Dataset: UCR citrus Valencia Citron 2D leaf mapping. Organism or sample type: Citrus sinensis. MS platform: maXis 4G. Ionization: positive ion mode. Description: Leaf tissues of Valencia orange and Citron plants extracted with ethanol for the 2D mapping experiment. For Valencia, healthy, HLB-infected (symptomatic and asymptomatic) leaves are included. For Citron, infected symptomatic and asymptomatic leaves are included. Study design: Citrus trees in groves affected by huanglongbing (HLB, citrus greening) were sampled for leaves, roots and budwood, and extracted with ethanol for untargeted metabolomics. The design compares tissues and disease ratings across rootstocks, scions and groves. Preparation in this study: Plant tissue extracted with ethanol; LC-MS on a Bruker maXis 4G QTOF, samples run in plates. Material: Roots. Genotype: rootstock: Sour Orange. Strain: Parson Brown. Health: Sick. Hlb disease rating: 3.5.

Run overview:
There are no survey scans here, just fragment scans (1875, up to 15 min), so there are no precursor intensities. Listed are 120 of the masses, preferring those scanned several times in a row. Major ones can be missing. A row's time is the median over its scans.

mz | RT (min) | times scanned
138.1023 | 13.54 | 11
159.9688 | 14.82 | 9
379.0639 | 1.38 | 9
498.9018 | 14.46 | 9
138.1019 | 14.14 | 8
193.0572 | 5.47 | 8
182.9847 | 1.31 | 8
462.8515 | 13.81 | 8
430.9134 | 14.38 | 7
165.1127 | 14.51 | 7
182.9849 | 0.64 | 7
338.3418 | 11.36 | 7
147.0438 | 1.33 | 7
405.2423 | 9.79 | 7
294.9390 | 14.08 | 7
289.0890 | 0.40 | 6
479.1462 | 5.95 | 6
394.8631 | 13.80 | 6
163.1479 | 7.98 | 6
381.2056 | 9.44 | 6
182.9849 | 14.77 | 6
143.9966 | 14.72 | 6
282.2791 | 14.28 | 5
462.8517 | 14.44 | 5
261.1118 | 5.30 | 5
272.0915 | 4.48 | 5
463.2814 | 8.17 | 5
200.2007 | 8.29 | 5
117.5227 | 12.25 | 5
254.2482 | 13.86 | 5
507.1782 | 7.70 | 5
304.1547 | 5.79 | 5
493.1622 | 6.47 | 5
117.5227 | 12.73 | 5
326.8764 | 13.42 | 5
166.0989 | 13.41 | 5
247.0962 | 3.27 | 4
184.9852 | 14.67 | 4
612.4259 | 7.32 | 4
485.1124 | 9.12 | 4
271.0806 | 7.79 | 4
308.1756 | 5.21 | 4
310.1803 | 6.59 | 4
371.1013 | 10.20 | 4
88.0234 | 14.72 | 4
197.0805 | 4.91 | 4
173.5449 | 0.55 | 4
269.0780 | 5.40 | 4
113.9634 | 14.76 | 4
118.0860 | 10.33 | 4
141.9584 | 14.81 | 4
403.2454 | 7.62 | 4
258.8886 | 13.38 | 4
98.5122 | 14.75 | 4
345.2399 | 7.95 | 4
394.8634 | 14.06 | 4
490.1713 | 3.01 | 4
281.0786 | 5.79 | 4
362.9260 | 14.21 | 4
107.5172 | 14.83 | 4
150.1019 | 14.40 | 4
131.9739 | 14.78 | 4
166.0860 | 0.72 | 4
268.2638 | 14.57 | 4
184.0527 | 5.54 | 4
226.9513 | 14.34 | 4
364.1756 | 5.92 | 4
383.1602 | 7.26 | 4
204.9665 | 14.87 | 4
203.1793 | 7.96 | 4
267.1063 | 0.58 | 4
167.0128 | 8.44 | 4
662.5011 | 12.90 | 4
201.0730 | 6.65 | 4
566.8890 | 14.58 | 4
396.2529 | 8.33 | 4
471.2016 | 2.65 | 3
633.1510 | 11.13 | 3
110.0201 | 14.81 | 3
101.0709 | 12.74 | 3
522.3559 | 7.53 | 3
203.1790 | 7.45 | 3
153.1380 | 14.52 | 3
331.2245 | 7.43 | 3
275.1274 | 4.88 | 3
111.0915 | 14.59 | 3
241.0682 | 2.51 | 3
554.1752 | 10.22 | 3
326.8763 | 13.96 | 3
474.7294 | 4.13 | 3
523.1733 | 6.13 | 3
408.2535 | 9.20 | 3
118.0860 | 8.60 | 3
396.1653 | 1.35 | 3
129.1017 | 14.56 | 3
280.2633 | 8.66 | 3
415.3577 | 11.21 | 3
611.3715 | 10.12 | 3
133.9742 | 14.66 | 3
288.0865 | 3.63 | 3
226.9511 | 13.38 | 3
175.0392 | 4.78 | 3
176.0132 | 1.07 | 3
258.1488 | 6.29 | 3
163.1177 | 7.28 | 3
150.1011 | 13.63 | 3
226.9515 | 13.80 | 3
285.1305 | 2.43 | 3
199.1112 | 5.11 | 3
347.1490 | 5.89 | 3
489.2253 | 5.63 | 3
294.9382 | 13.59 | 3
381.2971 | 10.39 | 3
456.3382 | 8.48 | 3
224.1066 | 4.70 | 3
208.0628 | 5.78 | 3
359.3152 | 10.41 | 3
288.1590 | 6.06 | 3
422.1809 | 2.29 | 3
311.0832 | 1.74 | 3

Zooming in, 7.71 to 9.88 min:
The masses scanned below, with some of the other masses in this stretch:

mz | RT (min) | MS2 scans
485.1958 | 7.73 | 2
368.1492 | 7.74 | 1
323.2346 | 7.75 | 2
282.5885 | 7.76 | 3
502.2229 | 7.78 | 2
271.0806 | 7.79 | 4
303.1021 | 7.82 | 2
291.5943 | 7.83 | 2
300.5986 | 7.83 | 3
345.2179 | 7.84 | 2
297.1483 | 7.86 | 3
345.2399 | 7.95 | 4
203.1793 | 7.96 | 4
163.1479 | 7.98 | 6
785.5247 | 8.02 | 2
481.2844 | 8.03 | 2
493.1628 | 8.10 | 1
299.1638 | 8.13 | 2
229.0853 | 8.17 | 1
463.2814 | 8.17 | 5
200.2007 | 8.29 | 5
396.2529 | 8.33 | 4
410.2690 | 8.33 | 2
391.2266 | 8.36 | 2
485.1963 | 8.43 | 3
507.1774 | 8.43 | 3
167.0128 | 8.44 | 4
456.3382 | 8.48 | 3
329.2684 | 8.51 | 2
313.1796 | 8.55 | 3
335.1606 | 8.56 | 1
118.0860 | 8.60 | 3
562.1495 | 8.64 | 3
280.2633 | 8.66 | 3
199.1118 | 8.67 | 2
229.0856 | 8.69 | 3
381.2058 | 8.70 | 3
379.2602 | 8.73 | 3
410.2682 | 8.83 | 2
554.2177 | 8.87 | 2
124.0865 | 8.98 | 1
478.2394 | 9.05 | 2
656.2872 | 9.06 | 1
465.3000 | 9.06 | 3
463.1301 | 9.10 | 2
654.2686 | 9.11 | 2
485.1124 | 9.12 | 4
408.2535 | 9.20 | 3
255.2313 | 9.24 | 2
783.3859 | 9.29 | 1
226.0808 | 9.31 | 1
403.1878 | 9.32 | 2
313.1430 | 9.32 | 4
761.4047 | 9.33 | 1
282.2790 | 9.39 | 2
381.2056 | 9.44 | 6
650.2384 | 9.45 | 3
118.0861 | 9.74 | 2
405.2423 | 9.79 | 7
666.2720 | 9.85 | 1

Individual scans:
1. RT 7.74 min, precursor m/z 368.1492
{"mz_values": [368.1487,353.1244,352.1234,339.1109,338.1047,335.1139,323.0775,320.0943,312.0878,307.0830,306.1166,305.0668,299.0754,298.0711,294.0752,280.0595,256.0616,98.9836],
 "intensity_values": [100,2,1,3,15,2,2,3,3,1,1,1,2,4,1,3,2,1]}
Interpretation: Ion C21H22NO5+, likely [M+H]+ of C21H21NO5; structure open. Estimated probability 0.94.
Assigned peaks: m/z 256.0616 C14H10NO4+ | m/z 280.0595 C16H10NO4+ (loss of C5H12O) | m/z 294.0752 C17H12NO4+ (loss of C4H10O) | m/z 298.0711 C16H12NO5+ (loss of C5H10) | m/z 312.0878 C17H14NO5+ (loss of C4H8) | m/z 320.0943 C19H14NO4+ | m/z 338.1047 C19H16NO5+ (loss of C2H6) | m/z 368.1487 C21H22NO5+ (precursor)

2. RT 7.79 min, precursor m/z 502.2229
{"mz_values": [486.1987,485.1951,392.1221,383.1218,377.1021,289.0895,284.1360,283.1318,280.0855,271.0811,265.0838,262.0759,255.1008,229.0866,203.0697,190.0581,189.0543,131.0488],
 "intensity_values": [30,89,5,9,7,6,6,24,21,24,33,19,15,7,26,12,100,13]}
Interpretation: Composition C30H32NO6+; not identified further. Estimated probability 1.00.
Assigned peaks: m/z 131.0488 C9H7O+ | m/z 189.0543 C11H9O3+ | m/z 203.0697 C12H11O3+ | m/z 229.0866 C14H13O3+ | m/z 255.1008 C16H15O3+ | m/z 265.0838 C17H13O3+ | m/z 283.1318 C18H19O3+ | m/z 377.1021 C22H17O6+ | m/z 485.1951 C30H29O6+ (loss of NH3)

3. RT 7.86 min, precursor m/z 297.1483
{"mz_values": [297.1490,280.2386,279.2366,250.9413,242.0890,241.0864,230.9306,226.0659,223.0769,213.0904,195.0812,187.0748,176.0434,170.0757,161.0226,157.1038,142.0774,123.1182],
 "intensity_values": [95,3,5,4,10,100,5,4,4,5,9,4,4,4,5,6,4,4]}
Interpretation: Composition C19H21O3+; not identified further. Estimated probability 1.00.
Assigned peaks: m/z 161.0226 C9H5O3+ | m/z 187.0748 C12H11O2+ | m/z 195.0812 C14H11O+ | m/z 213.0904 C14H13O2+ (loss of C5H8O) | m/z 241.0864 C15H13O3+ (loss of C4H8) | m/z 297.1490 C19H21O3+ (precursor)
Structure candidates for C19H20O3 [M+H]+, most likely first: CC(C)=CCc1c2c(cc3ccc(=O)oc13)C=CC(C)(C)O2: 34% | CC(C)=CCc1cc2cc3c(cc2oc1=O)OC(C)(C)C=C3: 10% | not listed: 56%

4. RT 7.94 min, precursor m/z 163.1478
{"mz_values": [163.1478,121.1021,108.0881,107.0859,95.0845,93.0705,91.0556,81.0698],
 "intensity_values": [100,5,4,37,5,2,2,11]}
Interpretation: Composition C12H19+; not identified further. Estimated probability 1.00.
Assigned peaks: m/z 81.0698 C6H9+ (loss of C6H10) | m/z 93.0705 C7H9+ (loss of C5H10) | m/z 95.0845 C7H11+ (loss of C5H8) | m/z 107.0859 C8H11+ (loss of C4H8) | m/z 121.1021 C9H13+ (loss of C3H6) | m/z 163.1478 C12H19+ (precursor)

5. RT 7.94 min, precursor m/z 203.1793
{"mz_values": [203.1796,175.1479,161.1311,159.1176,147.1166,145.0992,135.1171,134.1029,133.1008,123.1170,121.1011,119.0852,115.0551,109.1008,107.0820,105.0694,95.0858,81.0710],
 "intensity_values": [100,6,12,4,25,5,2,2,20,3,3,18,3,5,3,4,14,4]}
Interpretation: Composition C15H23+; not identified further. Estimated probability 1.00.
Assigned peaks: m/z 81.0710 C6H9+ | m/z 95.0858 C7H11+ | m/z 105.0694 C8H9+ (loss of C7H14) | m/z 109.1008 C8H13+ (loss of C7H10) | m/z 119.0852 C9H11+ (loss of C6H12) | m/z 121.1011 C9H13+ (loss of C6H10) | m/z 123.1170 C9H15+ (loss of C6H8) | m/z 133.1008 C10H13+ (loss of C5H10) | m/z 135.1171 C10H15+ (loss of C5H8) | m/z 147.1166 C11H15+ (loss of C4H8) | m/z 159.1176 C12H15+ (loss of C3H8) | m/z 161.1311 C12H17+ (loss of C3H6) | m/z 175.1479 C13H19+ (loss of C2H4) | m/z 203.1796 C15H23+ (precursor)

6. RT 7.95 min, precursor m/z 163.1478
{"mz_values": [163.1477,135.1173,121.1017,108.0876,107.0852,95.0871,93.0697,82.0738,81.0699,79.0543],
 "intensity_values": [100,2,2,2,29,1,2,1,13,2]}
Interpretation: Composition C12H19+; not identified further. Estimated probability 1.00.
Assigned peaks: m/z 79.0543 C6H7+ (loss of C6H12) | m/z 81.0699 C6H9+ (loss of C6H10) | m/z 93.0697 C7H9+ (loss of C5H10) | m/z 107.0852 C8H11+ (loss of C4H8) | m/z 121.1017 C9H13+ (loss of C3H6) | m/z 135.1173 C10H15+ (loss of C2H4) | m/z 163.1477 C12H19+ (precursor)

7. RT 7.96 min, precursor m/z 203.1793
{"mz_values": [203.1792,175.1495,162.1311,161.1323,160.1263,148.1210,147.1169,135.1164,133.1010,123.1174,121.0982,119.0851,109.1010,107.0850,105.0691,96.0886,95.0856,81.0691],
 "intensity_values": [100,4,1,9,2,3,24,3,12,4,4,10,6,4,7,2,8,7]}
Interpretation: Composition C15H23+; not identified further. Estimated probability 1.00.
Assigned peaks: m/z 81.0691 C6H9+ | m/z 95.0856 C7H11+ | m/z 105.0691 C8H9+ (loss of C7H14) | m/z 107.0850 C8H11+ (loss of C7H12) | m/z 109.1010 C8H13+ (loss of C7H10) | m/z 119.0851 C9H11+ (loss of C6H12) | m/z 123.1174 C9H15+ (loss of C6H8) | m/z 133.1010 C10H13+ (loss of C5H10) | m/z 135.1164 C10H15+ (loss of C5H8) | m/z 147.1169 C11H15+ (loss of C4H8) | m/z 161.1323 C12H17+ (loss of C3H6) | m/z 175.1495 C13H19+ (loss of C2H4) | m/z 203.1792 C15H23+ (precursor)

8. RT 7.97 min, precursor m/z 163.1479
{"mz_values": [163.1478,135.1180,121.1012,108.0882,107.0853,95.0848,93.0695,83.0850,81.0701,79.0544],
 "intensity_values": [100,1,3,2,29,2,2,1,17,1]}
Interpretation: Composition C12H19+; not identified further. Estimated probability 1.00.
Assigned peaks: m/z 81.0701 C6H9+ (loss of C6H10) | m/z 83.0850 C6H11+ (loss of C6H8) | m/z 93.0695 C7H9+ (loss of C5H10) | m/z 95.0848 C7H11+ (loss of C5H8) | m/z 107.0853 C8H11+ (loss of C4H8) | m/z 121.1012 C9H13+ (loss of C3H6) | m/z 163.1478 C12H19+ (precursor)

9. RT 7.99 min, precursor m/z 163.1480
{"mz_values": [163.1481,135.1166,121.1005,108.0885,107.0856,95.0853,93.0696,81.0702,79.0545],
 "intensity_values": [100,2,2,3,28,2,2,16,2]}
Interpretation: Composition C12H19+; not identified further. Estimated probability 1.00.
Assigned peaks: m/z 79.0545 C6H7+ (loss of C6H12) | m/z 81.0702 C6H9+ (loss of C6H10) | m/z 93.0696 C7H9+ (loss of C5H10) | m/z 95.0853 C7H11+ (loss of C5H8) | m/z 107.0856 C8H11+ (loss of C4H8) | m/z 121.1005 C9H13+ (loss of C3H6) | m/z 135.1166 C10H15+ (loss of C2H4) | m/z 163.1481 C12H19+ (precursor)

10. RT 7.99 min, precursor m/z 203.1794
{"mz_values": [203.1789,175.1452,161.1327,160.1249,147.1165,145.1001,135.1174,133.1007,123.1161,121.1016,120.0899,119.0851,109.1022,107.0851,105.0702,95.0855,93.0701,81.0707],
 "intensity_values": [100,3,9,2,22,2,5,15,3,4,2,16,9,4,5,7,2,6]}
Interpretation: Composition C15H23+; not identified further. Estimated probability 1.00.
Assigned peaks: m/z 81.0707 C6H9+ | m/z 93.0701 C7H9+ | m/z 95.0855 C7H11+ | m/z 105.0702 C8H9+ (loss of C7H14) | m/z 107.0851 C8H11+ (loss of C7H12) | m/z 109.1022 C8H13+ (loss of C7H10) | m/z 119.0851 C9H11+ (loss of C6H12) | m/z 121.1016 C9H13+ (loss of C6H10) | m/z 123.1161 C9H15+ (loss of C6H8) | m/z 133.1007 C10H13+ (loss of C5H10) | m/z 135.1174 C10H15+ (loss of C5H8) | m/z 145.1001 C11H13+ (loss of C4H10) | m/z 147.1165 C11H15+ (loss of C4H8) | m/z 161.1327 C12H17+ (loss of C3H6) | m/z 203.1789 C15H23+ (precursor)

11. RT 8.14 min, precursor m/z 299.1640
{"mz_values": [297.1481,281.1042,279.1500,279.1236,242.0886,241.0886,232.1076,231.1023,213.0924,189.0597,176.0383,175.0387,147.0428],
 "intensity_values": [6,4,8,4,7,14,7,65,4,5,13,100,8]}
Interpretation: Ion C19H23O3+, likely [M+H]+ of C19H22O3; structure open. Estimated probability 0.93. Likely class: Coumarins and derivatives.
Assigned peaks: m/z 147.0428 C9H7O2+ | m/z 175.0387 C10H7O3+ | m/z 213.0924 C14H13O2+ (loss of C5H10O) | m/z 231.1023 C14H15O3+ (loss of C5H8)
Structure candidates for C19H22O3 [M+H]+, most likely first: 8-(3',3'-dimethylallyl)-7-(3',3'-dimethylallyloxy)coumarin, CC(C)=CCOc1ccc2ccc(=O)oc2c1CC=C(C)C: 31% | 7-(3-methylbut-2-enoxy)-6-(3-methylbut-2-enyl)chromen-2-one, CC(C)=CCOc1cc2oc(=O)ccc2cc1CC=C(C)C: 4% | not listed: 65%

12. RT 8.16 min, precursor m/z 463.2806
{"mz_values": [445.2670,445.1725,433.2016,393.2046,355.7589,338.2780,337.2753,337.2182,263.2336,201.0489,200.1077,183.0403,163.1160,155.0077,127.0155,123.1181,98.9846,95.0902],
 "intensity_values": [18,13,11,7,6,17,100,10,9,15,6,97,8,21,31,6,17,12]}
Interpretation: Ion C23H44O7P+, likely [M+H]+ of C23H43O7P; structure open. Estimated probability 0.91.
Assigned peaks: m/z 98.9846 H4O4P+ | m/z 123.1181 C9H15+ | m/z 127.0155 C2H8O4P+ | m/z 183.0403 C5H12O5P+ | m/z 337.2753 C21H37O3+ | m/z 393.2046 C18H34O7P+ (loss of C5H10) | m/z 445.2670 C23H42O6P+ (loss of H2O)
Structure candidates for C23H43O7P [M+H]+, most likely first: CCCCCC=CCC=CCCCCCCCC(=O)OCC(O)COP(=O)(O)OCC: 50% | CCCCCC=CCC=CCCCCCCCC(=O)OC(CO)COP(=O)(O)OCC (in silico): 3% | not listed: 47%

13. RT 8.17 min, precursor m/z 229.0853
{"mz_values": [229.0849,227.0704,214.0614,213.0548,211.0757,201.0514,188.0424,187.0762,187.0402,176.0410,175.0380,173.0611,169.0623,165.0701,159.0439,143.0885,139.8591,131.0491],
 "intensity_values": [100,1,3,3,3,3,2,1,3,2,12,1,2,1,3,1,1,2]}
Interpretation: Composition C14H13O3+; not identified further. Estimated probability 1.00.
Assigned peaks: m/z 131.0491 C9H7O+ (loss of C5H6O2) | m/z 159.0439 C10H7O2+ (loss of C4H6O) | m/z 165.0701 C13H9+ (loss of CH2O2 + H2O) | m/z 173.0611 C11H9O2+ (loss of C3H4O) | m/z 175.0380 C10H7O3+ (loss of C4H6) | m/z 187.0402 C11H7O3+ (loss of C3H6) | m/z 187.0762 C12H11O2+ (loss of C2H2O) | m/z 211.0757 C14H11O2+ (loss of H2O) | m/z 213.0548 C13H9O3+ (loss of CH4) | m/z 229.0849 C14H13O3+ (precursor)

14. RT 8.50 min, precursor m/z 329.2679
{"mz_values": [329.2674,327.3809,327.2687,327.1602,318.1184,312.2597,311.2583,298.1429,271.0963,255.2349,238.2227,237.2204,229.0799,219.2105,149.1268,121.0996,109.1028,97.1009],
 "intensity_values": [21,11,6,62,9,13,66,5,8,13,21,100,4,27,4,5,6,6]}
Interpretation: Tentatively the lipid MG 16:1 (C19H36O4, [M+H]+). This scan alone may not settle the call. Estimated probability 0.54.
Assigned peaks: m/z 97.1009 C7H13+ | m/z 121.0996 C9H13+ | m/z 219.2105 C16H27+ | m/z 237.2204 C16H29O+ (loss of C3H8O3) | m/z 311.2583 C19H35O3+ (loss of H2O) | m/z 329.2674 C19H37O4+ (precursor)

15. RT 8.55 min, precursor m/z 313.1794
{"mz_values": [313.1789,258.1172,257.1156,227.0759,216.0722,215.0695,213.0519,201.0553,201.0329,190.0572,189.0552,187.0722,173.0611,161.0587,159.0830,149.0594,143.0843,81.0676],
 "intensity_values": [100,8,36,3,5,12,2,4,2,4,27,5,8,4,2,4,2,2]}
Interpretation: Ion C20H25O3+, likely [M+H]+ of C20H24O3; structure open. Estimated probability 0.93.
Assigned peaks: m/z 143.0843 C11H11+ | m/z 149.0594 C9H9O2+ | m/z 161.0587 C10H9O2+ | m/z 173.0611 C11H9O2+ | m/z 189.0552 C11H9O3+ | m/z 201.0553 C12H9O3+ | m/z 215.0695 C13H11O3+ (loss of C7H14) | m/z 257.1156 C16H17O3+ (loss of C4H8) | m/z 313.1789 C20H25O3+ (precursor)

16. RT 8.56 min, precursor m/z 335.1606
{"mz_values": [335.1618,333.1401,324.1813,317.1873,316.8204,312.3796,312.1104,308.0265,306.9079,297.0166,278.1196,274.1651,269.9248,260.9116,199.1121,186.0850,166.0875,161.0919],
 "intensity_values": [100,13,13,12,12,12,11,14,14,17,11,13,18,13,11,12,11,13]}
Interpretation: Elutes with scan 15, and together they fit one molecule, C20H24O3, as [M+H]+ there and [M+Na]+ here. So this ion is probably C20H24NaO3+.

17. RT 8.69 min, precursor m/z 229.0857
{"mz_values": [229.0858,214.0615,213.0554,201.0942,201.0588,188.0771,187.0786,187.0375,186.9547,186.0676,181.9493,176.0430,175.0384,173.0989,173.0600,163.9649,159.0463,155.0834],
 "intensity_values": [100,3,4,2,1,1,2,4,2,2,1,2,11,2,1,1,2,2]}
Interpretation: Composition C14H13O3+; not identified further. Estimated probability 0.98.
Assigned peaks: m/z 173.0600 C11H9O2+ (loss of C3H4O) | m/z 175.0384 C10H7O3+ (loss of C4H6) | m/z 187.0375 C11H7O3+ (loss of C3H6) | m/z 213.0554 C13H9O3+ (loss of CH4) | m/z 229.0858 C14H13O3+ (precursor)

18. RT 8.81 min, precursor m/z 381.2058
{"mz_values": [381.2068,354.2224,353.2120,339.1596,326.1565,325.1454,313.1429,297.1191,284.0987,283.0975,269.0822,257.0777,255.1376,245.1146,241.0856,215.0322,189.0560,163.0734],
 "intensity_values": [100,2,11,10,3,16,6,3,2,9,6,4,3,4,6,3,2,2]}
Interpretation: Formula C24H28O4, ion [M+H]+. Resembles Clausarin (C=CC(C)(C)c1cc2c(O)c3c(c(C(C)(C)C=C)c2oc1=O)OC(C)(C)C=C3) but not peak for peak; possibly an isomer.
Assigned peaks: m/z 241.0856 C15H13O3+ | m/z 245.1146 C15H17O3+ | m/z 269.0822 C16H13O4+ | m/z 283.0975 C17H15O4+ (loss of C7H14) | m/z 313.1429 C19H21O4+ (loss of C5H8) | m/z 325.1454 C20H21O4+ (loss of C4H8) | m/z 339.1596 C21H23O4+ (loss of C3H6) | m/z 353.2120 C23H29O3+ (loss of CO) | m/z 381.2068 C24H29O4+ (precursor)

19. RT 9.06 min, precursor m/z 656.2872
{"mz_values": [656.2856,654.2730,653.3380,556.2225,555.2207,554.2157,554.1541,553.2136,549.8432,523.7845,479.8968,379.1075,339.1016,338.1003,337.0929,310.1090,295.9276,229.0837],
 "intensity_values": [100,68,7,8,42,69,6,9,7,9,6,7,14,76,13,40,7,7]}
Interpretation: Tentative formulas, best first: C38H42NO9+, score 0.14. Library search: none.

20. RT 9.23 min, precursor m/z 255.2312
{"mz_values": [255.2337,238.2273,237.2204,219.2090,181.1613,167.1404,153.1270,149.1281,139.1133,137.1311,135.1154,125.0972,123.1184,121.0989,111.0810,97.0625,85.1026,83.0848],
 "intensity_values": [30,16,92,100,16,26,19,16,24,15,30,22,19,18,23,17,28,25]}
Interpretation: Composition C16H31O2+; not identified further. Estimated probability 1.00.
Assigned peaks: m/z 83.0848 C6H11+ | m/z 111.0810 C7H11O+ | m/z 125.0972 C8H13O+ | m/z 135.1154 C10H15+ | m/z 137.1311 C10H17+ | m/z 153.1270 C10H17O+ | m/z 219.2090 C16H27+ (loss of 2 H2O) | m/z 237.2204 C16H29O+ (loss of H2O) | m/z 255.2337 C16H31O2+ (precursor)

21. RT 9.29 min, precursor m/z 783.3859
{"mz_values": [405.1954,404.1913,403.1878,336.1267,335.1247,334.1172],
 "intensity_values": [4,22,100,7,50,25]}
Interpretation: Ion formula probably C48H56NaO8+. Estimated probability 0.86.

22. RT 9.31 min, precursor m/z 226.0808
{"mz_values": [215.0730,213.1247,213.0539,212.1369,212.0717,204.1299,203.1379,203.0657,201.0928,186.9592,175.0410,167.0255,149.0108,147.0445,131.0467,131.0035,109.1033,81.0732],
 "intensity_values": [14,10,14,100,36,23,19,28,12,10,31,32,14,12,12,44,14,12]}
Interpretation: No formula scored well. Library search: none.

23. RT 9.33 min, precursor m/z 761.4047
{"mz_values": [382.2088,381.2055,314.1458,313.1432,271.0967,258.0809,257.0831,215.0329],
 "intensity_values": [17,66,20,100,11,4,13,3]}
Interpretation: Composition C48H57O8+; not identified further. Estimated probability 0.98.
Assigned peaks: m/z 271.0967 C16H15O4+ | m/z 313.1432 C19H21O4+ | m/z 381.2055 C24H29O4+

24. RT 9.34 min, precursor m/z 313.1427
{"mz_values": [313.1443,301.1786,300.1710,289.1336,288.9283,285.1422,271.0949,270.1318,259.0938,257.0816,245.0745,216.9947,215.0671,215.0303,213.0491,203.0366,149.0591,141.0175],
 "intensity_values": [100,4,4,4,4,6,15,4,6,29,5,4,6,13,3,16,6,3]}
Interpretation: Composition C19H21O4+; not identified further. Possibly formed in the source.

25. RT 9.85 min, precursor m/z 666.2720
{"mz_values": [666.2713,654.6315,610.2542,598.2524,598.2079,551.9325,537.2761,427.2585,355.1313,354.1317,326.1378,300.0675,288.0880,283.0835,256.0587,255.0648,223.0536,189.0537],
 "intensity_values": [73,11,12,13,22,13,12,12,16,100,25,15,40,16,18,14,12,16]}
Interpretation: Losses from the precursor: C5H8 to 598.2079. Tentative formulas, best first: C39H40NO9+, score 0.11. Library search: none.

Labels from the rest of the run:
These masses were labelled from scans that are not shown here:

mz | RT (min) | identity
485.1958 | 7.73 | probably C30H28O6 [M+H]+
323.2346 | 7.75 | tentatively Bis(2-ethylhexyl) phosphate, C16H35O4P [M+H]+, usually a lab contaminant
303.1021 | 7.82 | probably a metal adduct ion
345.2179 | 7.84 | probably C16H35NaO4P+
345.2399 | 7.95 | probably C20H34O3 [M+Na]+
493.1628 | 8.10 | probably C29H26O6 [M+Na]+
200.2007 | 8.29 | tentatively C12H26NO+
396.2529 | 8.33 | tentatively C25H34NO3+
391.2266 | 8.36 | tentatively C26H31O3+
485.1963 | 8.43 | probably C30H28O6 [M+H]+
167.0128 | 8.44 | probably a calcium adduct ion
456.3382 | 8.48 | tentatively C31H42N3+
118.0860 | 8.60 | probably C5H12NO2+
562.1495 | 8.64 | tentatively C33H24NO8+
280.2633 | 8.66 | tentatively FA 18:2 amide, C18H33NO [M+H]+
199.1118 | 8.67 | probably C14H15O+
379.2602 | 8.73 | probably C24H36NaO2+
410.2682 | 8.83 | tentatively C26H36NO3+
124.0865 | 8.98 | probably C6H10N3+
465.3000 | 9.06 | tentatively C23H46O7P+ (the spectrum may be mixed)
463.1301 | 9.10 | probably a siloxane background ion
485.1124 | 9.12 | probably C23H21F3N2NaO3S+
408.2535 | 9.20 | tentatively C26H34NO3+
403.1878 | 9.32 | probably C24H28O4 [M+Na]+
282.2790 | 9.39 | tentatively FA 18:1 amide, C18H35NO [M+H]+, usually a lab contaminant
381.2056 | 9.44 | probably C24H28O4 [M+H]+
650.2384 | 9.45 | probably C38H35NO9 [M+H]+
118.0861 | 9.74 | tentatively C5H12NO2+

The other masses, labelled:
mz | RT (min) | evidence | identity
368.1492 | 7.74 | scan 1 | probably C21H21NO5 [M+H]+
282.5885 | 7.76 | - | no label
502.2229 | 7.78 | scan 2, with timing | probably [M+NH4]+ of the molecule that gives 485.1958 (C30H28O6)
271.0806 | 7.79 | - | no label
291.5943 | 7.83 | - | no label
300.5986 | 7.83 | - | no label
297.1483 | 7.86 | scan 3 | C19H21O3+
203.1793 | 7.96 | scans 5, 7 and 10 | C15H23+
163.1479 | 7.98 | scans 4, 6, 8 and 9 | C12H19+
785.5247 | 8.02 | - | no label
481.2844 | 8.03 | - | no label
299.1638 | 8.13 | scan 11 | probably C19H22O3 [M+H]+
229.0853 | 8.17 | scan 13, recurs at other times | C14H13O3+ (perhaps background, or a peak's tail)
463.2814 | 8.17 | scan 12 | probably C23H43O7P [M+H]+
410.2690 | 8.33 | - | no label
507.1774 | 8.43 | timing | probably [M+Na]+ of the molecule that gives 485.1963 (C30H28O6)
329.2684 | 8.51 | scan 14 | tentatively MG 16:1, C19H36O4 [M+H]+
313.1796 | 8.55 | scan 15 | probably C20H24O3 [M+H]+
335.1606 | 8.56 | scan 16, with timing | probably [M+Na]+ of the molecule that gives 313.1796 (C20H24O3)
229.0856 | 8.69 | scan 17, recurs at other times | C14H13O3+ (perhaps background, or a peak's tail)
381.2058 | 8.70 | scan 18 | tentatively Clausarin or an isomer, C24H28O4 [M+H]+
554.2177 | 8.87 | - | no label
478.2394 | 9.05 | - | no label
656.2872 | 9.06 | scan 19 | no label
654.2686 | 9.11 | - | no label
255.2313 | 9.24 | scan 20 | C16H31O2+
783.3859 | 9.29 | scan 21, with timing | probably [2M+Na]+ of the molecule that gives 403.1878 (C24H28O4)
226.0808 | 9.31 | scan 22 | no label
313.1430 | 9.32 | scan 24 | probably C19H21O4+
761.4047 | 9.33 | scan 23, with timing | probably [2M+H]+ of the molecule that gives 403.1878 (C24H28O4)
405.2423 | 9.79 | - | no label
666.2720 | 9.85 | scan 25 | no label

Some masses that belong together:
- At 7.73 min, 2 masses probably come from one molecule, C30H28O6: 485.1958 [M+H]+ and 502.2229 [M+NH4]+.
- At 8.43 min, 2 masses probably come from one molecule, C30H28O6: 485.1963 [M+H]+ and 507.1774 [M+Na]+.
- At 8.55 min, 2 masses probably come from one molecule, C20H24O3: 313.1796 [M+H]+ and 335.1606 [M+Na]+.
- At 9.32 min, 3 masses probably come from one molecule, C24H28O4: 403.1878 [M+Na]+, 761.4047 [2M+H]+ and 783.3859 [2M+Na]+.